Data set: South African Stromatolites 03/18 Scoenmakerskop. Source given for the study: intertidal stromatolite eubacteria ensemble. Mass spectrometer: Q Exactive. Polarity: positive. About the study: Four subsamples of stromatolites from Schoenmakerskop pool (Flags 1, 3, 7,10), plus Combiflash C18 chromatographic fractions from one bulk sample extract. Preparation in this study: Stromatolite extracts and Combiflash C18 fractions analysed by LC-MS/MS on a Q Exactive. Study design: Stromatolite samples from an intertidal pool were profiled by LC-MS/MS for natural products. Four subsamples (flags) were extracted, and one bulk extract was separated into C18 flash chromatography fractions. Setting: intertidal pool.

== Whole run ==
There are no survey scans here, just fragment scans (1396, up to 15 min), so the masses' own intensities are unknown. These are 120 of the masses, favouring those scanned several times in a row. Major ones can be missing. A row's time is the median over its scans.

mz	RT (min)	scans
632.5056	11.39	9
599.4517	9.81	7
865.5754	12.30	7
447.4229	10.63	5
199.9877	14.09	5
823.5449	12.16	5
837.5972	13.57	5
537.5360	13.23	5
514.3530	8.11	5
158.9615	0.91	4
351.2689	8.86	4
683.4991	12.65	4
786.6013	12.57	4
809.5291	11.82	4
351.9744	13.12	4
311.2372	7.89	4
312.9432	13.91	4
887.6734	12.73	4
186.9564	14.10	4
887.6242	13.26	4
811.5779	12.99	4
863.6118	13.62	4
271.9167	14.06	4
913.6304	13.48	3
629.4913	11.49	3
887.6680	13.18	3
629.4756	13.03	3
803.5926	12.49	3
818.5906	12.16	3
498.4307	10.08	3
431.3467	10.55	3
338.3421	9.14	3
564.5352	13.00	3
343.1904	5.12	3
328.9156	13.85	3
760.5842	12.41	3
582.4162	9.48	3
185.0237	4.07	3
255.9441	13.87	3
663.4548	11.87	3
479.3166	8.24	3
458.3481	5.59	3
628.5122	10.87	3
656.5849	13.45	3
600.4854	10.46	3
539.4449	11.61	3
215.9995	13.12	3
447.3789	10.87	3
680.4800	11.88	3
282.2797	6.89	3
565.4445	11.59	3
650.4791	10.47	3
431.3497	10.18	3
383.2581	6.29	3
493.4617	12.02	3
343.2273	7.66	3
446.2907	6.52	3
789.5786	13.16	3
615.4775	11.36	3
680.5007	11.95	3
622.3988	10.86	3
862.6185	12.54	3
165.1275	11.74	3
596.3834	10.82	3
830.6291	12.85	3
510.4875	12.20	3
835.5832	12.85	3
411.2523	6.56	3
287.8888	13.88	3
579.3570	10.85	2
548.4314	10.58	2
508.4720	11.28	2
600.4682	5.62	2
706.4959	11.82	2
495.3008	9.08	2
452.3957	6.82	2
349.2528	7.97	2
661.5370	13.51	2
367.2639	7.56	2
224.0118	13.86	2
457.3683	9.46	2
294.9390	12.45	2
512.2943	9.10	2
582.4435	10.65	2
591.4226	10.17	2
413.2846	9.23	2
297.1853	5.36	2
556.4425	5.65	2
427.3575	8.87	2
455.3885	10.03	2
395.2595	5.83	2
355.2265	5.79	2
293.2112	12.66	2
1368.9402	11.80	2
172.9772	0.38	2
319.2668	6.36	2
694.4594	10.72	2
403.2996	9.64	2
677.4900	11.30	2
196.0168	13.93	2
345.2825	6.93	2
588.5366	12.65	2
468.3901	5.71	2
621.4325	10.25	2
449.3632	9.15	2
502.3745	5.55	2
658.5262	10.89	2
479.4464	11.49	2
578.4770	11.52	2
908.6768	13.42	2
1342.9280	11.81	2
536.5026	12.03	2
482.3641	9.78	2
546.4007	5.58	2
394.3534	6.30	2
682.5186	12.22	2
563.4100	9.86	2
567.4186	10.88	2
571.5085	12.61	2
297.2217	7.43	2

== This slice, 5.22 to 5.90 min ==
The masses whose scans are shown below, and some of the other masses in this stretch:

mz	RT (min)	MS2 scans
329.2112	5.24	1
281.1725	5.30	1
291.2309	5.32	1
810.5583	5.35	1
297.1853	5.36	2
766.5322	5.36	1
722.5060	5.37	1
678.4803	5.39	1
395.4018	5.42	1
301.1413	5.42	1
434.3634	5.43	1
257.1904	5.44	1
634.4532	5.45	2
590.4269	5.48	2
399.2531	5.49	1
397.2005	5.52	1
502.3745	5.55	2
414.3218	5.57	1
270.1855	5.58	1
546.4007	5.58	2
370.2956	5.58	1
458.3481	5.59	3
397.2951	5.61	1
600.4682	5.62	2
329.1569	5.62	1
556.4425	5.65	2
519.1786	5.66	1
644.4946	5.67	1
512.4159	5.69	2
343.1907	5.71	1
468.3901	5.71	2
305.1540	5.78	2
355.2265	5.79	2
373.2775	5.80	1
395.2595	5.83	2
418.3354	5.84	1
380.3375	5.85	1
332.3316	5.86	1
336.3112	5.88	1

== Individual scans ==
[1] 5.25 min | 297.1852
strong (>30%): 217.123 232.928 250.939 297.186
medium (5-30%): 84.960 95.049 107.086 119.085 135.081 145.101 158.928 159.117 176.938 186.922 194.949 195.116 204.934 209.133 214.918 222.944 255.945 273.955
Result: Ion formula probably C20H25O2+. Much of the strong signal is not assigned to this ion.

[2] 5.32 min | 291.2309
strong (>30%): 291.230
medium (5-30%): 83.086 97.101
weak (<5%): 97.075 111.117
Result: Ion formula probably C17H32NaO2+. Another ion of the same compound would help confirm this.
Peak formulas, by exact mass:
  291.230 C17H32NaO2+ (precursor)
  111.117 C8H15+
  97.101 C7H13+
  83.086 C6H11+

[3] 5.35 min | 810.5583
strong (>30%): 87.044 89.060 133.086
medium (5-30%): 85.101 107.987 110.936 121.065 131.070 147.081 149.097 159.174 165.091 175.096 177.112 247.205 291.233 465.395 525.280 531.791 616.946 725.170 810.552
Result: [M+NH4]+ of C41H76O14; a weak lead is CCCCCCCCCc1ccc(OCCOCCOCCOCCOCCOCCOCCOCCOCCOCCOCCOCCOCCO)cc1 or something close to it.
Candidates for C41H76O14 [M+NH4]+, with the chance of each:
  CCCCCCCCCc1ccc(OCCOCCOCCOCCOCCOCCOCCOCCOCCOCCOCCOCCOCCO)cc1 0.23
  CCCCCCC(C)(C)c1ccc(OCCOCCOCCOCCOCCOCCOCCOCCOCCOCCOCCOCCOCCO)cc1 0.05
  CCC(C)CCC(CC)c1ccc(OCCOCCOCCOCCOCCOCCOCCOCCOCCOCCOCCOCCOCCO)cc1 0.05
  CCCCCC(C)(CC)c1ccc(OCCOCCOCCOCCOCCOCCOCCOCCOCCOCCOCCOCCOCCO)cc1 0.03
  not listed 0.64
Peak formulas, by exact mass:
  810.552 C41H80NO14+ (precursor)
  465.395 C29H53O4+
  291.233 C19H31O2+
  247.205 C17H27O+
  177.112 C8H17O4+
  175.096 C8H15O4+
  165.091 C10H13O2+
  159.174 C10H23O+
  149.097 C10H13O+
  147.081 C10H11O+
  133.086 C6H13O3+
  131.070 C6H11O3+
  121.065 C8H9O+
  89.060 C4H9O2+
  87.044 C4H7O2+
  85.101 C6H13+

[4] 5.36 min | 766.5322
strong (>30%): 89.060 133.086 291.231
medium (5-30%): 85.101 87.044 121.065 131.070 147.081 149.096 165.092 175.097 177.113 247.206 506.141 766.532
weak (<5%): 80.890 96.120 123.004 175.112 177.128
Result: [M+NH4]+ of C39H72O13; a weak lead is CCCCCCCCCc1ccc(OCCOCCOCCOCCOCCOCCOCCOCCOCCOCCOCCOCCO)cc1 or something close to it.
Candidates for C39H72O13 [M+NH4]+, with the chance of each:
  CCCCCCCCCc1ccc(OCCOCCOCCOCCOCCOCCOCCOCCOCCOCCOCCOCCO)cc1 0.33
  CCCCCCC(C)(C)c1ccc(OCCOCCOCCOCCOCCOCCOCCOCCOCCOCCOCCOCCO)cc1 0.04
  not listed 0.63
Peak formulas, by exact mass:
  766.532 C39H76NO13+ (precursor)
  291.231 C19H31O2+
  247.206 C17H27O+
  177.128 C12H17O+
  177.113 C8H17O4+
  175.112 C12H15O+
  175.097 C8H15O4+
  165.092 C10H13O2+
  149.096 C10H13O+
  147.081 C10H11O+
  133.086 C6H13O3+
  131.070 C6H11O3+
  121.065 C8H9O+
  89.060 C4H9O2+
  87.044 C4H7O2+
  85.101 C6H13+

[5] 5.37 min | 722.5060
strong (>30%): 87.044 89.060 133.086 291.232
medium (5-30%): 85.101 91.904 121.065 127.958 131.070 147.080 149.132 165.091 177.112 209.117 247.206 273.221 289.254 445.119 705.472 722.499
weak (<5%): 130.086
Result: [M+NH4]+ of C37H68O12; a weak lead is CCCCCCCCCc1ccc(OCCOCCOCCOCCOCCOCCOCCOCCOCCOCCOCCO)cc1 or something close to it. Class: Phenol ethers.
Candidates for C37H68O12 [M+NH4]+, with the chance of each:
  CCCCCCCCCc1ccc(OCCOCCOCCOCCOCCOCCOCCOCCOCCOCCOCCO)cc1 0.37
  CCCCCCC(C)(C)c1ccc(OCCOCCOCCOCCOCCOCCOCCOCCOCCOCCOCCO)cc1 0.11
  CCC(C)CCC(CC)c1ccc(OCCOCCOCCOCCOCCOCCOCCOCCOCCOCCOCCO)cc1 0.06
  not listed 0.46
Peak formulas, by exact mass:
  722.499 C37H72NO12+ (precursor)
  291.232 C19H31O2+
  289.254 C20H33O+
  273.221 C19H29O+
  247.206 C17H27O+
  209.117 C12H17O3+
  177.112 C8H17O4+
  165.091 C10H13O2+
  149.132 C11H17+
  147.080 C10H11O+
  133.086 C6H13O3+
  131.070 C6H11O3+
  121.065 C8H9O+
  89.060 C4H9O2+
  87.044 C4H7O2+
  85.101 C6H13+

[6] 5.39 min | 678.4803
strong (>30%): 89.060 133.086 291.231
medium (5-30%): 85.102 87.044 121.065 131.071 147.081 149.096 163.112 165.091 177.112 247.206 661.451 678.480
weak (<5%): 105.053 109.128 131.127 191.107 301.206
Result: [M+NH4]+ of C35H64O11; a weak lead is CCCCCCCCCc1ccc(OCCOCCOCCOCCOCCOCCOCCOCCOCCOCCO)cc1 or something close to it.
Candidates for C35H64O11 [M+NH4]+, with the chance of each:
  CCCCCCCCCc1ccc(OCCOCCOCCOCCOCCOCCOCCOCCOCCOCCO)cc1 0.18
  CCCCCCC(C)(C)c1ccc(OCCOCCOCCOCCOCCOCCOCCOCCOCCOCCO)cc1 0.14
  CC(C)CC(C)CC(C)c1ccc(OCCOCCOCCOCCOCCOCCOCCOCCOCCOCCO)cc1 0.06
  not listed 0.62
Peak formulas, by exact mass:
  678.480 C35H68NO11+ (precursor)
  661.451 C35H65O11+ loss of NH3
  291.231 C19H31O2+
  247.206 C17H27O+
  191.107 C12H15O2+
  177.112 C8H17O4+
  165.091 C10H13O2+
  163.112 C11H15O+
  149.096 C10H13O+
  147.081 C10H11O+
  133.086 C6H13O3+
  131.071 C6H11O3+
  121.065 C8H9O+
  89.060 C4H9O2+
  87.044 C4H7O2+
  85.102 C6H13+

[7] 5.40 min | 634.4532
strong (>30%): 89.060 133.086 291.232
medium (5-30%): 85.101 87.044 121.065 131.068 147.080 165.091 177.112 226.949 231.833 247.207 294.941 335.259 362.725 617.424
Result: Formula C33H60O10, ion [M+NH4]+. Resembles Nonoxynol-9 (O(CCOCCOCCOCCOCCOCCOCCO)CCOCCOc1ccc(CCCCCCCCC)cc1) but not peak for peak; possibly an isomer.
Peak formulas, by exact mass:
  617.424 C33H61O10+ loss of NH3
  335.259 C21H35O3+
  291.232 C19H31O2+
  247.207 C17H27O+
  177.112 C8H17O4+
  165.091 C10H13O2+
  147.080 C10H11O+
  133.086 C6H13O3+
  121.065 C8H9O+
  89.060 C4H9O2+
  87.044 C4H7O2+
  85.101 C6H13+

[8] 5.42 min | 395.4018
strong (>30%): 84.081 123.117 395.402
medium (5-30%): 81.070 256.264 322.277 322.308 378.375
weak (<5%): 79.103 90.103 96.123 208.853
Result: Likely N-(2,2,6,6-tetramethylpiperidin-4-yl)hexadecanamide, CCCCCCCCCCCCCCCC(=O)NC1CC(C)(C)NC(C)(C)C1 or a close isomer (C25H50N2O, [M+H]+).
Peak formulas, by exact mass:
  395.402 C25H51N2O+ (precursor)
  378.375 C25H48NO+ loss of NH3
  256.264 C16H34NO+
  123.117 C9H15+
  84.081 C5H10N+
  81.070 C6H9+

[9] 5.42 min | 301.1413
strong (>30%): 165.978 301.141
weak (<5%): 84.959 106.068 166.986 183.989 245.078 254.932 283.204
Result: Ion formula probably C16H22NaO4+. This scan alone may not settle the call.

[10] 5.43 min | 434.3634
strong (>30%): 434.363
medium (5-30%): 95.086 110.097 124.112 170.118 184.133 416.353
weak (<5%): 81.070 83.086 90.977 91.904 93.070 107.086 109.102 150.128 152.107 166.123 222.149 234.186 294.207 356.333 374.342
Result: Composition C27H48NO3+; not identified further.
Peak formulas, by exact mass:
  434.363 C27H48NO3+ (precursor)
  416.353 C27H46NO2+ loss of H2O
  374.342 C25H44NO+ loss of C2H4O2
  356.333 C25H42N+ loss of C2H6O3
  294.207 C17H28NO3+
  234.186 C15H24NO+
  222.149 C13H20NO2+
  184.133 C10H18NO2+
  170.118 C9H16NO2+
  166.123 C10H16NO+
  152.107 C9H14NO+
  150.128 C10H16N+
  124.112 C8H14N+
  110.097 C7H12N+
  109.102 C8H13+
  107.086 C8H11+
  95.086 C7H11+
  93.070 C7H9+
  83.086 C6H11+
  81.070 C6H9+

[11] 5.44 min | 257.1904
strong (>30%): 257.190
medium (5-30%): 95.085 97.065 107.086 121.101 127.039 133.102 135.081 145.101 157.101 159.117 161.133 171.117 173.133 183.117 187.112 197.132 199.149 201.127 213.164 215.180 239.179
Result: Composition C18H25O+; not identified further.
Peak formulas, by exact mass:
  257.190 C18H25O+ (precursor)
  239.179 C18H23+ loss of H2O
  215.180 C16H23+ loss of C2H2O
  213.164 C16H21+ loss of C2H4O
  201.127 C14H17O+ loss of C4H8
  199.149 C15H19+ loss of C3H6O
  197.132 C15H17+ loss of C3H8O
  187.112 C13H15O+ loss of C5H10
  183.117 C14H15+ loss of C4H10O
  173.133 C13H17+ loss of C5H8O
  171.117 C13H15+ loss of C5H10O
  161.133 C12H17+ loss of C6H8O
  159.117 C12H15+ loss of C6H10O
  157.101 C12H13+
  145.101 C11H13+
  135.081 C9H11O+
  133.102 C10H13+
  107.086 C8H11+
  97.065 C6H9O+
  95.085 C7H11+

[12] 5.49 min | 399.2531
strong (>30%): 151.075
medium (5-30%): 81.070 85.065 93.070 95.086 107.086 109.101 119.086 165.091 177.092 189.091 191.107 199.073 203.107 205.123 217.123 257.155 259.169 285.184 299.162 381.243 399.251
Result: Composition C25H35O4+; not identified further.
Peak formulas, by exact mass:
  399.251 C25H35O4+ (precursor)
  381.243 C25H33O3+ loss of H2O
  285.184 C19H25O2+
  259.169 C17H23O2+
  257.155 C17H21O2+
  217.123 C14H17O2+
  205.123 C13H17O2+
  203.107 C13H15O2+
  191.107 C12H15O2+
  189.091 C12H13O2+
  177.092 C11H13O2+
  165.091 C10H13O2+
  151.075 C9H11O2+
  119.086 C9H11+
  109.101 C8H13+
  107.086 C8H11+
  95.086 C7H11+
  93.070 C7H9+
  85.065 C5H9O+
  81.070 C6H9+

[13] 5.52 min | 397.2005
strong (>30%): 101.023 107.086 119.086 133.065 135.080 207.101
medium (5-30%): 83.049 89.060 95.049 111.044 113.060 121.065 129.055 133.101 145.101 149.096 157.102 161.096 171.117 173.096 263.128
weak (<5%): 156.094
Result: Ion formula probably C24H29O5+.
Candidates for C24H30O6 [M+H-H2O]+, with the chance of each:
  Dimethyldibenzylidene sorbitol, Cc1ccc(C2OC3COC(c4ccc(C)c(C)c4)OC3C(C(O)CO)O2)cc1C 0.10
  Cc1cc(C)cc(C2OC3COC(c4cc(C)cc(C)c4)OC3C(C(O)CO)O2)c1 0.03
  not listed 0.87
Peak formulas, by exact mass:
  263.128 C15H19O4+
  207.101 C12H15O3+
  173.096 C12H13O+
  171.117 C13H15+
  161.096 C11H13O+
  157.102 C12H13+
  149.096 C10H13O+
  145.101 C11H13+
  135.080 C9H11O+
  133.101 C10H13+
  133.065 C9H9O+
  129.055 C6H9O3+
  121.065 C8H9O+
  119.086 C9H11+
  113.060 C6H9O2+
  111.044 C6H7O2+
  107.086 C8H11+
  101.023 C4H5O3+
  95.049 C6H7O+
  83.049 C5H7O+

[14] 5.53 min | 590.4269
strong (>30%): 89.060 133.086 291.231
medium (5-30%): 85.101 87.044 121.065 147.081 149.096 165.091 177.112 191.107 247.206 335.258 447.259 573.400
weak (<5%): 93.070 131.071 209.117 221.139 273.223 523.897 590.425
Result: [M+NH4]+ of C31H56O9; a weak lead is CCCCCCCCCc1ccc(OCCOCCOCCOCCOCCOCCOCCOCCO)cc1 or something close to it.
Candidates for C31H56O9 [M+NH4]+, with the chance of each:
  CCCCCCCCCc1ccc(OCCOCCOCCOCCOCCOCCOCCOCCO)cc1 0.30
  CCCCCCC(C)(C)c1ccc(OCCOCCOCCOCCOCCOCCOCCOCCO)cc1 0.20
  not listed 0.50
Peak formulas, by exact mass:
  590.425 C31H60NO9+ (precursor)
  573.400 C31H57O9+ loss of NH3
  447.259 C22H39O9+
  291.231 C19H31O2+
  247.206 C17H27O+
  209.117 C12H17O3+
  191.107 C12H15O2+
  165.091 C10H13O2+
  149.096 C10H13O+
  147.081 C10H11O+
  131.071 C6H11O3+
  121.065 C8H9O+
  87.044 C4H7O2+
  85.101 C6H13+

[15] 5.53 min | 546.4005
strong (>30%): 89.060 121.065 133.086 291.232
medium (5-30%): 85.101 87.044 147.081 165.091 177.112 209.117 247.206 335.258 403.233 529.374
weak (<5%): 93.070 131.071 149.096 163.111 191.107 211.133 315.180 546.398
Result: [M+NH4]+ of C29H52O8; a weak lead is CCCCCCCCCc1ccc(OCCOCCOCCOCCOCCOCCOCCO)cc1 or something close to it.
Candidates for C29H52O8 [M+NH4]+, with the chance of each:
  CCCCCCCCCc1ccc(OCCOCCOCCOCCOCCOCCOCCO)cc1 0.22
  CCCCCCC(C)(C)c1ccc(OCCOCCOCCOCCOCCOCCOCCO)cc1 0.18
  not listed 0.60
Peak formulas, by exact mass:
  546.398 C29H56NO8+ (precursor)
  529.374 C29H53O8+ loss of NH3
  403.233 C20H35O8+
  315.180 C16H27O6+
  291.232 C19H31O2+
  247.206 C17H27O+
  209.117 C12H17O3+
  191.107 C12H15O2+
  165.091 C10H13O2+
  163.111 C11H15O+
  147.081 C10H11O+
  121.065 C8H9O+
  87.044 C4H7O2+
  85.101 C6H13+

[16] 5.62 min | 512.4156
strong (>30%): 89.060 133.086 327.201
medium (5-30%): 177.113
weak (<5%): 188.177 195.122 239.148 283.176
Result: Likely formula C26H54O8 ([M+NH4]+, ion C26H58NO8+). Class: Organooxygen compounds.
Peak formulas, by exact mass:
  327.201 C14H31O8+
  177.113 C8H17O4+
  133.086 C6H13O3+
  89.060 C4H9O2+

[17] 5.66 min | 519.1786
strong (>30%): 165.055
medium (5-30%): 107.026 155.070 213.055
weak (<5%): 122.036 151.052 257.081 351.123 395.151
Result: Formula candidates: C26H32O9P+, score 0.72. Under C26H32O9P+: fragment formulas: 257.081 C15H13O4+, 213.055 C13H9O3+, 165.055 C9H9O3+, 155.070 C8H11O3+.

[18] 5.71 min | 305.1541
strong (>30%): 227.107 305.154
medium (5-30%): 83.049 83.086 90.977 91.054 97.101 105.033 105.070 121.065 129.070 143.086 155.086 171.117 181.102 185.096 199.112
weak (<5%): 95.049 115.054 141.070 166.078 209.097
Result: Likely formula C21H20O2 ([M+H]+, ion C21H21O2+).
Peak formulas, by exact mass:
  305.154 C21H21O2+ (precursor)
  227.107 C15H15O2+ loss of C6H6
  209.097 C15H13O+ loss of C6H8O
  199.112 C14H15O+
  185.096 C13H13O+
  181.102 C14H13+
  171.117 C13H15+
  155.086 C12H11+
  143.086 C11H11+
  129.070 C10H9+
  121.065 C8H9O+
  115.054 C9H7+
  105.070 C8H9+
  105.033 C7H5O+
  97.101 C7H13+
  95.049 C6H7O+
  91.054 C7H7+
  83.086 C6H11+
  83.049 C5H7O+

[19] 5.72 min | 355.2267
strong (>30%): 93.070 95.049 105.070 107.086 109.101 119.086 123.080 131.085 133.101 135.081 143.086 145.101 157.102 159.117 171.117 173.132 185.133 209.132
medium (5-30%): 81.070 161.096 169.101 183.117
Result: Composition C23H31O3+; not identified further.
Peak formulas, by exact mass:
  209.132 C16H17+
  185.133 C14H17+
  183.117 C14H15+
  173.132 C13H17+
  171.117 C13H15+
  169.101 C13H13+
  161.096 C11H13O+
  159.117 C12H15+
  157.102 C12H13+
  145.101 C11H13+
  143.086 C11H11+
  135.081 C9H11O+
  133.101 C10H13+
  131.085 C10H11+
  123.080 C8H11O+
  119.086 C9H11+
  109.101 C8H13+
  107.086 C8H11+
  105.070 C8H9+
  95.049 C6H7O+
  93.070 C7H9+
  81.070 C6H9+

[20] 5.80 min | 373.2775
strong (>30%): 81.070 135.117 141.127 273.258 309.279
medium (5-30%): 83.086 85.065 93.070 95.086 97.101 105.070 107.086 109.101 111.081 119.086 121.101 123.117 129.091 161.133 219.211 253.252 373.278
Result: Low-mass fragments fit 161.133 C12H17+, 141.127 C9H17O+, 135.117 C10H15+, 129.091 C7H13O2+, 123.117 C9H15+, 119.086 C9H11+, 111.081 C7H11O+, 109.101 C8H13+, 107.086 C8H11+, 105.070 C8H9+, 97.101 C7H13+, 95.086 C7H11+, 93.070 C7H9+, 85.065 C5H9O+, 83.086 C6H11+, 81.070 C6H9+. Formula candidates: C21H41O3S+, score 0.50.

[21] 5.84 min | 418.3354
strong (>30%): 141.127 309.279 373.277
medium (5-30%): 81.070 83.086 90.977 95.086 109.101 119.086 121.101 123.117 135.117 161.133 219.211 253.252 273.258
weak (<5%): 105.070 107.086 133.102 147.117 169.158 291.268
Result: Ion formula probably C23H48NO3S+.
Peak formulas, by exact mass:
  373.277 C21H41O3S+ loss of C2H7N
  309.279 C20H37O2+
  291.268 C20H35O+
  273.258 C20H33+
  253.252 C17H33O+
  219.211 C16H27+
  169.158 C11H21O+
  161.133 C12H17+
  147.117 C11H15+
  141.127 C9H17O+
  135.117 C10H15+
  123.117 C9H15+
  119.086 C9H11+
  109.101 C8H13+
  105.070 C8H9+
  95.086 C7H11+
  83.086 C6H11+
  81.070 C6H9+

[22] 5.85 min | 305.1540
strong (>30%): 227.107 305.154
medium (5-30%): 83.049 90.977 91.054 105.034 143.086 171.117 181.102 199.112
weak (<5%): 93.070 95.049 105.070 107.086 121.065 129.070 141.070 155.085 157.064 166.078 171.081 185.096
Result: Likely formula C21H20O2 ([M+H]+, ion C21H21O2+).
Peak formulas, by exact mass:
  305.154 C21H21O2+ (precursor)
  227.107 C15H15O2+ loss of C6H6
  199.112 C14H15O+
  185.096 C13H13O+
  181.102 C14H13+
  171.117 C13H15+
  143.086 C11H11+
  129.070 C10H9+
  121.065 C8H9O+
  105.070 C8H9+
  105.034 C7H5O+
  91.054 C7H7+
  83.049 C5H7O+

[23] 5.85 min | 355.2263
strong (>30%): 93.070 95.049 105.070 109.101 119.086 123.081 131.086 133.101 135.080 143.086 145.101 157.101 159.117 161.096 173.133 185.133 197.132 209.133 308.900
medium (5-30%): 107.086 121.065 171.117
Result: Composition C23H31O3+; not identified further.
Peak formulas, by exact mass:
  209.133 C16H17+
  197.132 C15H17+
  185.133 C14H17+
  173.133 C13H17+
  171.117 C13H15+
  161.096 C11H13O+
  159.117 C12H15+
  157.101 C12H13+
  145.101 C11H13+
  143.086 C11H11+
  135.080 C9H11O+
  133.101 C10H13+
  131.086 C10H11+
  123.081 C8H11O+
  121.065 C8H9O+
  119.086 C9H11+
  109.101 C8H13+
  107.086 C8H11+
  105.070 C8H9+
  95.049 C6H7O+
  93.070 C7H9+

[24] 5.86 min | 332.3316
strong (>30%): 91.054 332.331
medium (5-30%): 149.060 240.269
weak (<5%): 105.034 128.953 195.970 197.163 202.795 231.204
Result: Composition C23H42N+; not identified further. Class: Benzene and substituted derivatives.
Peak formulas, by exact mass:
  332.331 C23H42N+ (precursor)
  240.269 C16H34N+ loss of C7H8
  91.054 C7H7+

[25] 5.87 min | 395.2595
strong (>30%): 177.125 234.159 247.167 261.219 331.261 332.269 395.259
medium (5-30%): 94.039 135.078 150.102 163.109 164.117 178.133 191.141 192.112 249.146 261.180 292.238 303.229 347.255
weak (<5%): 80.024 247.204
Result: Ion formula probably C26H35O3+. This scan alone may not settle the call.

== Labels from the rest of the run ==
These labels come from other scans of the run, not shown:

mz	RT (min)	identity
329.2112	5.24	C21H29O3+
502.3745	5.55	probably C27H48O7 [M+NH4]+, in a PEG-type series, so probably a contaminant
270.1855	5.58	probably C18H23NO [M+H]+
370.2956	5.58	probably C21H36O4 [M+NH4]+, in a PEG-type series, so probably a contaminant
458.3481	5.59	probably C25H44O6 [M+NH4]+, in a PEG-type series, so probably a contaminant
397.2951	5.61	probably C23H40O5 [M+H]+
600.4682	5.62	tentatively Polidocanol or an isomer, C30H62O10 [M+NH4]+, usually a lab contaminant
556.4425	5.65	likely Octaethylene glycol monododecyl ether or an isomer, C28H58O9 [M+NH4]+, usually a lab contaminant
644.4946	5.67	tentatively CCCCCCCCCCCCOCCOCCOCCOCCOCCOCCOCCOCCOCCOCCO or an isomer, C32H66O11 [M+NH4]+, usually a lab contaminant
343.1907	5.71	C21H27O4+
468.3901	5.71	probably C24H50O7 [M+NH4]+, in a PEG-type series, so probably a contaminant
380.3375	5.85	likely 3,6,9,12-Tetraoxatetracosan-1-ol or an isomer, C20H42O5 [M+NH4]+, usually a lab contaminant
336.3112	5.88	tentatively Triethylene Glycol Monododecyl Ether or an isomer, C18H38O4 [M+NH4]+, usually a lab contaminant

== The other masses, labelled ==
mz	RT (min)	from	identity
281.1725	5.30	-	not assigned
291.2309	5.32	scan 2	tentatively C17H32NaO2+
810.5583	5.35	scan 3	tentatively CCCCCCCCCc1ccc(OCCOCCOCCOCCOCCOCCOCCOCCOCCOCCOCCOCCOCCO)cc1 or an isomer, C41H76O14 [M+NH4]+, usually a lab contaminant
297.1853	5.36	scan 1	tentatively C20H25O2+ (the spectrum may be mixed)
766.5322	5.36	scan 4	tentatively CCCCCCCCCc1ccc(OCCOCCOCCOCCOCCOCCOCCOCCOCCOCCOCCOCCO)cc1 or an isomer, C39H72O13 [M+NH4]+, usually a lab contaminant
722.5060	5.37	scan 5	tentatively CCCCCCCCCc1ccc(OCCOCCOCCOCCOCCOCCOCCOCCOCCOCCOCCO)cc1 or an isomer, C37H68O12 [M+NH4]+, usually a lab contaminant
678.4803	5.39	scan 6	tentatively CCCCCCCCCc1ccc(OCCOCCOCCOCCOCCOCCOCCOCCOCCOCCO)cc1 or an isomer, C35H64O11 [M+NH4]+, usually a lab contaminant
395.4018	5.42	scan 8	likely N-(2,2,6,6-tetramethylpiperidin-4-yl)hexadecanamide or an isomer, C25H50N2O [M+H]+, usually a lab contaminant
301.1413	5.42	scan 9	tentatively C16H22NaO4+
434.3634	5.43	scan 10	C27H48NO3+
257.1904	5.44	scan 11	C18H25O+
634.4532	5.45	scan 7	tentatively Nonoxynol-9 or an isomer, C33H60O10 [M+NH4]+, usually a lab contaminant
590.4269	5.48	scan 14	tentatively CCCCCCCCCc1ccc(OCCOCCOCCOCCOCCOCCOCCOCCO)cc1 or an isomer, C31H56O9 [M+NH4]+, usually a lab contaminant
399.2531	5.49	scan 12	C25H35O4+
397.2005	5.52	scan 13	tentatively C24H29O5+
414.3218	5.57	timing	probably [M+NH4]+ of the molecule that gives 397.2951 (C23H40O5)
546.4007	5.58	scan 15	tentatively CCCCCCCCCc1ccc(OCCOCCOCCOCCOCCOCCOCCO)cc1 or an isomer, C29H52O8 [M+NH4]+, usually a lab contaminant
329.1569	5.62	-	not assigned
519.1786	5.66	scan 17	not assigned
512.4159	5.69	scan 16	probably C26H54O8 [M+NH4]+, in a PEG-type series, so probably a contaminant
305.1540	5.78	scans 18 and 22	probably C21H20O2 [M+H]+
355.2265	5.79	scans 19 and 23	C23H31O3+
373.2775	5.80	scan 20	not assigned
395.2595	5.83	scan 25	tentatively C26H35O3+
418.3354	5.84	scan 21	tentatively C23H48NO3S+
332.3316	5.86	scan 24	C23H42N+

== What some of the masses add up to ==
- At 5.61 min, 2 masses probably come from one molecule, C23H40O5: 397.2951 [M+H]+ and 414.3218 [M+NH4]+.